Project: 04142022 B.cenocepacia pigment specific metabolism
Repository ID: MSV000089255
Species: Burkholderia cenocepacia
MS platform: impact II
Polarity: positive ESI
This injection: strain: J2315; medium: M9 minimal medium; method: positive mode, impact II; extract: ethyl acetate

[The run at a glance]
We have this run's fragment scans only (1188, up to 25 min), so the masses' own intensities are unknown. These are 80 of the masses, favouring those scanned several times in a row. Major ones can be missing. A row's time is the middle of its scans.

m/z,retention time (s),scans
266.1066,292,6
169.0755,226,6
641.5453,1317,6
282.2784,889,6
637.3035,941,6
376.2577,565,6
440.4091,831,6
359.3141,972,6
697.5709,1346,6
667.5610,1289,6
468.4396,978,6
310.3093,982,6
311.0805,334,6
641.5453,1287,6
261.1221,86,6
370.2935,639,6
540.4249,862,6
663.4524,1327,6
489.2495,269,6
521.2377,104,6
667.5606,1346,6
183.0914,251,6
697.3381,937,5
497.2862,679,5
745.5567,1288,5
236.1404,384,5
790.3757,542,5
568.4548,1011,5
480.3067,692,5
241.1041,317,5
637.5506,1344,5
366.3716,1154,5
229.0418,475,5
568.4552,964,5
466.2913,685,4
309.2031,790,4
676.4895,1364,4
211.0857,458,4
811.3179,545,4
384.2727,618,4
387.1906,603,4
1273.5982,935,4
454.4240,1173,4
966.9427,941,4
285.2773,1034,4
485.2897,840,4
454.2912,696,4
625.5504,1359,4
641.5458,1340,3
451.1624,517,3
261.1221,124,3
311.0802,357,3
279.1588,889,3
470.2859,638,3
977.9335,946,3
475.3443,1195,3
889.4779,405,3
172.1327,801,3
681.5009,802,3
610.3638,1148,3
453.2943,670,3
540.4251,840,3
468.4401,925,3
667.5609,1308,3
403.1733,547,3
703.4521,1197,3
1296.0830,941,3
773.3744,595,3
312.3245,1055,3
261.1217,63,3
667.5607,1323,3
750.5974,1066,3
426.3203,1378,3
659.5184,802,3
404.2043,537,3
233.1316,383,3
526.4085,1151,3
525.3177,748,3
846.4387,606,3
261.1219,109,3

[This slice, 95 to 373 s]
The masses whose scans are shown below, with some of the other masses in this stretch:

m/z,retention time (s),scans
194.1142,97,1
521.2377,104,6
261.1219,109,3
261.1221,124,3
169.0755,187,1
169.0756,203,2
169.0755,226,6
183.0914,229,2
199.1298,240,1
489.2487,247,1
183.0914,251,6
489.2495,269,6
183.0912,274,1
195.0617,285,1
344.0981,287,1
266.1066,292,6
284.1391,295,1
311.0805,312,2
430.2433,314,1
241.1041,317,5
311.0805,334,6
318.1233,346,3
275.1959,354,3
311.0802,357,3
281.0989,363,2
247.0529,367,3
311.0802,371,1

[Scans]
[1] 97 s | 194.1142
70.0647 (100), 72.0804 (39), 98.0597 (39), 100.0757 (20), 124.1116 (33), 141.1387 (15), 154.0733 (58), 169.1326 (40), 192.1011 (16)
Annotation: Fragments with one fitting formula: 124.1116 C8H14N+, 100.0757 C5H10NO+, 72.0804 C4H10N+, 70.0647 C4H8N+.

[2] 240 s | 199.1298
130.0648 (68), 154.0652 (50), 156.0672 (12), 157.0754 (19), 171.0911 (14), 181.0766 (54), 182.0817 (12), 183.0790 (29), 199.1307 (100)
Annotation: No confident match or formula.

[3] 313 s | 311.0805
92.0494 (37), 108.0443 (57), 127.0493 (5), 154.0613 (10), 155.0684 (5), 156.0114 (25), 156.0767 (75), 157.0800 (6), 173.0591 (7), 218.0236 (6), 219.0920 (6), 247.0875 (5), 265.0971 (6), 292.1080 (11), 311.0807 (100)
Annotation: [M+H]+, C12H14N4O4S, COc1cc(NS(=O)(=O)c2ccc(N)cc2)nc(OC)n1, Sulfadimethoxine [level 2] Ambiguous: Sulfadoxine (COc1ncnc(NS(=O)(=O)c2ccc(N)cc2)c1OC) fits too.
Peaks: 92.0494: C6H6N+; 108.0443: C6H6NO+; 127.0493: C5H7N2O2+; 154.0613: C6H8N3O2+; 156.0114: C6H6NO2S+; 156.0767: C6H10N3O2+; 218.0236: C6H8N3O4S+ (loss of C6H7N); 311.0807: precursor

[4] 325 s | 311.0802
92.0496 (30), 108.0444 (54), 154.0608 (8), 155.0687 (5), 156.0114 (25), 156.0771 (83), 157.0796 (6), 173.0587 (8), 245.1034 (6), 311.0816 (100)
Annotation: Level 2: Sulfadimethoxine | C12H14N4O4S | [M+H]+ | S(=O)(=O)(Nc1cc(OC)nc(OC)n1)c1ccc(N)cc1 The isomer Sulfadoxine (COc1ncnc(NS(=O)(=O)c2ccc(N)cc2)c1OC) fits about as well.
Peaks: 92.0496: C6H6N+; 108.0444: C6H6NO+; 154.0608: C6H8N3O2+; 156.0114: C6H6NO2S+; 156.0771: C6H10N3O2+; 245.1034: C12H13N4O2+ (loss of H2O2S); 311.0816: precursor

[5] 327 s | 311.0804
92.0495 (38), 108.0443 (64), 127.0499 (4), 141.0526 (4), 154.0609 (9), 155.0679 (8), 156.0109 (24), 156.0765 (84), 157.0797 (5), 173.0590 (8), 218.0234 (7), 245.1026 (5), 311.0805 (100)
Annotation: [M+H]+, C12H14N4O4S, COc1cc(NS(=O)(=O)c2ccc(N)cc2)nc(OC)n1, Sulfadimethoxine [level 2] Could also be Sulfadoxine (COc1ncnc(NS(=O)(=O)c2ccc(N)cc2)c1OC).
Peaks: 92.0495: C6H6N+; 108.0443: C6H6NO+; 127.0499: C5H7N2O2+; 154.0609: C6H8N3O2+; 156.0109: C6H6NO2S+; 156.0765: C6H10N3O2+; 218.0234: C6H8N3O4S+ (loss of C6H7N); 245.1026: C12H13N4O2+ (loss of H2O2S); 311.0805: precursor

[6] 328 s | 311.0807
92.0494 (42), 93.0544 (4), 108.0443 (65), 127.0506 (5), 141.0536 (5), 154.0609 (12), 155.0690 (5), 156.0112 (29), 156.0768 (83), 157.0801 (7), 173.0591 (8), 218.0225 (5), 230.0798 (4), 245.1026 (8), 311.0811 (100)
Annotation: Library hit: Sulfadimethoxine; C12H14N4O4S; [M+H]+; COc1cc(NS(=O)(=O)c2ccc(N)cc2)nc(OC)n1. Ambiguous: Sulfadoxine (COc1ncnc(NS(=O)(=O)c2ccc(N)cc2)c1OC) fits too.
Peaks: 92.0494: C6H6N+; 108.0443: C6H6NO+; 127.0506: C5H7N2O2+; 141.0536: C7H9O3+; 154.0609: C6H8N3O2+; 156.0112: C6H6NO2S+; 156.0768: C6H10N3O2+; 218.0225: C6H8N3O4S+ (loss of C6H7N); 245.1026: C12H13N4O2+ (loss of H2O2S); 311.0811: precursor

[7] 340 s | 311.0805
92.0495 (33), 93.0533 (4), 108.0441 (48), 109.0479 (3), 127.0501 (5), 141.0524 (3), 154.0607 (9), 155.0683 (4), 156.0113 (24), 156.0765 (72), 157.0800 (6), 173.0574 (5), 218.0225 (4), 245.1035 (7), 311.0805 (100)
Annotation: Putatively Sulfadimethoxine (C12H14N4O4S, [M+H]+): COc1cc(NS(=O)(=O)c2ccc(N)cc2)nc(OC)n1 Ambiguous: Sulfadoxine (COc1ncnc(NS(=O)(=O)c2ccc(N)cc2)c1OC) fits too.
Peaks: 92.0495: C6H6N+; 108.0441: C6H6NO+; 127.0501: C5H7N2O2+; 154.0607: C6H8N3O2+; 156.0113: C6H6NO2S+; 156.0765: C6H10N3O2+; 218.0225: C6H8N3O4S+ (loss of C6H7N); 245.1035: C12H13N4O2+ (loss of H2O2S); 311.0805: precursor

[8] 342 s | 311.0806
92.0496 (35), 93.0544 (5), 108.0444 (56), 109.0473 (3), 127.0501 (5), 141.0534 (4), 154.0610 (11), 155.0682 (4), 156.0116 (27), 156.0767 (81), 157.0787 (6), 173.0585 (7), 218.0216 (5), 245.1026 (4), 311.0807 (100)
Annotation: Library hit: Sulfadimethoxine; C12H14N4O4S; [M+H]+; O=S(=O)(Nc1cc(OC)nc(OC)n1)c1ccc(N)cc1. The isomer Sulfadoxine (COc1ncnc(NS(=O)(=O)c2ccc(N)cc2)c1OC) fits about as well.
Peaks: 92.0496: C6H6N+; 108.0444: C6H6NO+; 127.0501: C5H7N2O2+; 154.0610: C6H8N3O2+; 156.0116: C6H6NO2S+; 156.0767: C6H10N3O2+; 218.0216: C6H8N3O4S+ (loss of C6H7N); 245.1026: C12H13N4O2+ (loss of H2O2S); 311.0807: precursor

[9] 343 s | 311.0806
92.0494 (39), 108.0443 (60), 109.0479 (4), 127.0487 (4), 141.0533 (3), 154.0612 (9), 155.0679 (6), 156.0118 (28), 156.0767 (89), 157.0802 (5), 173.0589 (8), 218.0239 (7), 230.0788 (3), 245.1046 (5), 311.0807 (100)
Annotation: Level 2: Sulfadimethoxine | C12H14N4O4S | [M+H]+ | COc1cc(NS(=O)(=O)c2ccc(N)cc2)nc(OC)n1 Alternative with the same formula: Sulfadoxine (COc1ncnc(NS(=O)(=O)c2ccc(N)cc2)c1OC).
Peaks: 92.0494: C6H6N+; 108.0443: C6H6NO+; 154.0612: C6H8N3O2+; 156.0118: C6H6NO2S+; 156.0767: C6H10N3O2+; 311.0807: precursor

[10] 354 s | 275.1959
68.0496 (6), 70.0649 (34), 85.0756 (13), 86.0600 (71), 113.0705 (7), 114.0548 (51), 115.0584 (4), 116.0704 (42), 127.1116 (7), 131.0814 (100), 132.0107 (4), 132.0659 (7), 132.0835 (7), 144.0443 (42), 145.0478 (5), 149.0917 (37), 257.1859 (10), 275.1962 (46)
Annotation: C13H27N2O4+; most likely C13H26N2O4 as [M+H]+. No structure assigned. (p = 0.99).
Peaks: 68.0496: C4H6N+; 70.0649: C4H8N+; 85.0756: C4H9N2+; 86.0600: C4H8NO+; 113.0705: C5H9N2O+; 114.0548: C5H8NO2+; 116.0704: C5H10NO2+; 127.1116: C8H15O+; 131.0814: C5H11N2O2+; 132.0659: C5H10NO3+; 149.0917: C5H13N2O3+; 257.1859: C13H25N2O3+ (loss of H2O); 275.1962: precursor
Ranked candidates for C13H26N2O4 [M+H]+: 0.13 CCCCCCCC(=O)N(O)CCCC(N)C(=O)O (in silico); 0.87 none of these

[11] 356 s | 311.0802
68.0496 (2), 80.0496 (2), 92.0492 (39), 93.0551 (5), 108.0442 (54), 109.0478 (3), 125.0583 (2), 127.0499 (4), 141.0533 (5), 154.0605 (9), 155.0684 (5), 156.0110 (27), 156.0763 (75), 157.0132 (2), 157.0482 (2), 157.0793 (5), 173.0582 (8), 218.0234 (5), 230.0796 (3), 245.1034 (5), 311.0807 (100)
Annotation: C12H14N4O4S, seen as [M+H]+. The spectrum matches Sulfadimethoxine, COc1cc(NS(=O)(=O)c2ccc(N)cc2)nc(OC)n1 (MSI level 2). Ambiguous: Sulfadoxine (COc1ncnc(NS(=O)(=O)c2ccc(N)cc2)c1OC) fits too.
Peaks: 68.0496: C4H6N+; 80.0496: C5H6N+; 92.0492: C6H6N+; 108.0442: C6H6NO+; 127.0499: C5H7N2O2+; 154.0605: C6H8N3O2+; 156.0110: C6H6NO2S+; 156.0763: C6H10N3O2+; 173.0582: C9H7N3O+•; 218.0234: C6H8N3O4S+ (loss of C6H7N); 245.1034: C12H13N4O2+ (loss of H2O2S); 311.0807: precursor

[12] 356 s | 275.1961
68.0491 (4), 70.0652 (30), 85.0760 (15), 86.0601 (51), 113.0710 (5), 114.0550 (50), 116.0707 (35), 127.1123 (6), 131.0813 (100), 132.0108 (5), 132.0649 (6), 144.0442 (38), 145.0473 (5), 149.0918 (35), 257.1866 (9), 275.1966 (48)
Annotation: C13H27N2O4+; most likely C13H26N2O4 as [M+H]+. No structure assigned. (p = 0.98).
Peaks: 68.0491: C4H6N+; 70.0652: C4H8N+; 85.0760: C4H9N2+; 86.0601: C4H8NO+; 113.0710: C5H9N2O+; 114.0550: C5H8NO2+; 116.0707: C5H10NO2+; 127.1123: C8H15O+; 131.0813: C5H11N2O2+; 132.0649: C5H10NO3+; 149.0918: C5H13N2O3+; 257.1866: C13H25N2O3+ (loss of H2O); 275.1966: precursor
Ranked candidates for C13H26N2O4 [M+H]+: 0.13 CCCCCCCC(=O)N(O)CCCC(N)C(=O)O (in silico); 0.87 none of these

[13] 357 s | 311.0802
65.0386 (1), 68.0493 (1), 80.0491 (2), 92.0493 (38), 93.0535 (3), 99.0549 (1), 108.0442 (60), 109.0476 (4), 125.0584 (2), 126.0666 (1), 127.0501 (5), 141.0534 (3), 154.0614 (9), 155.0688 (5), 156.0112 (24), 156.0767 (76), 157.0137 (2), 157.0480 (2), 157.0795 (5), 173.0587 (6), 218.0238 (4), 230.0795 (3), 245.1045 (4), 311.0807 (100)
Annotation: Sulfadimethoxine, C12H14N4O4S, [M+H]+, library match (level 2). SMILES COc1cc(NS(=O)(=O)c2ccc(N)cc2)nc(OC)n1 Alternative with the same formula: Sulfadoxine (COc1ncnc(NS(=O)(=O)c2ccc(N)cc2)c1OC).
Peaks: 65.0386: C5H5+; 68.0493: C4H6N+; 92.0493: C6H6N+; 99.0549: C4H7N2O+; 108.0442: C6H6NO+; 126.0666: C5H8N3O+; 127.0501: C5H7N2O2+; 154.0614: C6H8N3O2+; 156.0112: C6H6NO2S+; 156.0767: C6H10N3O2+; 218.0238: C6H8N3O4S+ (loss of C6H7N); 311.0807: precursor

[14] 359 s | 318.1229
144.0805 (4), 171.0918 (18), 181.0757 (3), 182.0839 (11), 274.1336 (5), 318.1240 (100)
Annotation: Best ion formula, uncertain: C19H16N3O2+. (p = 0.75).
Peaks: 144.0805: C10H10N+; 171.0918: C11H11N2+; 181.0757: C12H9N2+; 182.0839: C12H10N2+•; 274.1336: C18H16N3+ (loss of CO2); 318.1240: precursor

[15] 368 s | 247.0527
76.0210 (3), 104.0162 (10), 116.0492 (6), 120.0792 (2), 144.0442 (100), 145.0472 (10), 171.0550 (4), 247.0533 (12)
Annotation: C12H11N2O2S+; most likely C12H10N2O2S as [M+H]+. No structure assigned. (p = 0.87).
Peaks: 104.0162: C3H6NOS+; 116.0492: C8H6N+; 144.0442: C9H6NO+; 171.0550: C10H7N2O+ (loss of C2H4OS); 247.0533: precursor

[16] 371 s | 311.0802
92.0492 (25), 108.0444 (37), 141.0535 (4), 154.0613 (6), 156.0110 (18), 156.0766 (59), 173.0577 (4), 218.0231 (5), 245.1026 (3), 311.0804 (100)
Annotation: [M+H]+ of Sulfadimethoxine (C12H14N4O4S); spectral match. COc1cc(NS(=O)(=O)c2ccc(N)cc2)nc(OC)n1 The isomer Sulfadoxine (COc1ncnc(NS(=O)(=O)c2ccc(N)cc2)c1OC) fits about as well.
Peaks: 92.0492: C6H6N+; 108.0444: C6H6NO+; 141.0535: C7H9O3+; 154.0613: C6H8N3O2+; 156.0110: C6H6NO2S+; 156.0766: C6H10N3O2+; 218.0231: C6H8N3O4S+ (loss of C6H7N); 245.1026: C12H13N4O2+ (loss of H2O2S); 311.0804: precursor

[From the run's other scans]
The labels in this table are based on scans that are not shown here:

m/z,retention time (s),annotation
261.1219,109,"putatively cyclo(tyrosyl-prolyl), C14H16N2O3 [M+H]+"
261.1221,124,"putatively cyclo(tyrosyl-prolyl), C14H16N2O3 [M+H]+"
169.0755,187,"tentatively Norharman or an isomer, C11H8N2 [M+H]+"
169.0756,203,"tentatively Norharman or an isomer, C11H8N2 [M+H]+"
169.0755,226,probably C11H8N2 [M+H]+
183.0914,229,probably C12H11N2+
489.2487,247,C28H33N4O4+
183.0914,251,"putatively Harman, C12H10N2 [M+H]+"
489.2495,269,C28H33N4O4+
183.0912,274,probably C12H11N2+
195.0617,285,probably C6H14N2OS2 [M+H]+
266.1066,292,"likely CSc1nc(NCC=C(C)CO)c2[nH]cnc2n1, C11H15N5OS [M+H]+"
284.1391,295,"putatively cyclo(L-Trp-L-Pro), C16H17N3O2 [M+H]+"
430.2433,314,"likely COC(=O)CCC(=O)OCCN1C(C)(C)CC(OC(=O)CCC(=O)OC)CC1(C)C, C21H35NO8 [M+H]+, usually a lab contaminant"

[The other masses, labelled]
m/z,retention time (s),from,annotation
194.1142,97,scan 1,unknown
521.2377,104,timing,probably [2M+H]+ of the molecule that gives 261.1219 (putatively cyclo(tyrosyl-prolyl))
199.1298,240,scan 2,unknown
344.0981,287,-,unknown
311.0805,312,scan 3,"putatively Sulfadimethoxine or an isomer, C12H14N4O4S [M+H]+, often an added standard"
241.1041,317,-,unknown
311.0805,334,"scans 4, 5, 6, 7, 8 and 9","putatively Sulfadimethoxine or an isomer, C12H14N4O4S [M+H]+, often an added standard"
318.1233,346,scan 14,tentatively C19H16N3O2+
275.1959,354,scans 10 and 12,probably C13H26N2O4 [M+H]+
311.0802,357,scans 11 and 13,"putatively Sulfadimethoxine or an isomer, C12H14N4O4S [M+H]+, often an added standard"
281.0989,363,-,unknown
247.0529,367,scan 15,probably C12H10N2O2S [M+H]+
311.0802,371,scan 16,"putatively Sulfadimethoxine or an isomer, C12H14N4O4S [M+H]+, often an added standard"

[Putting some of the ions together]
- At 109 s, 2 masses probably come from one molecule, putatively cyclo(tyrosyl-prolyl) (C14H16N2O3): 261.1219 [M+H]+ and 521.2377 [2M+H]+.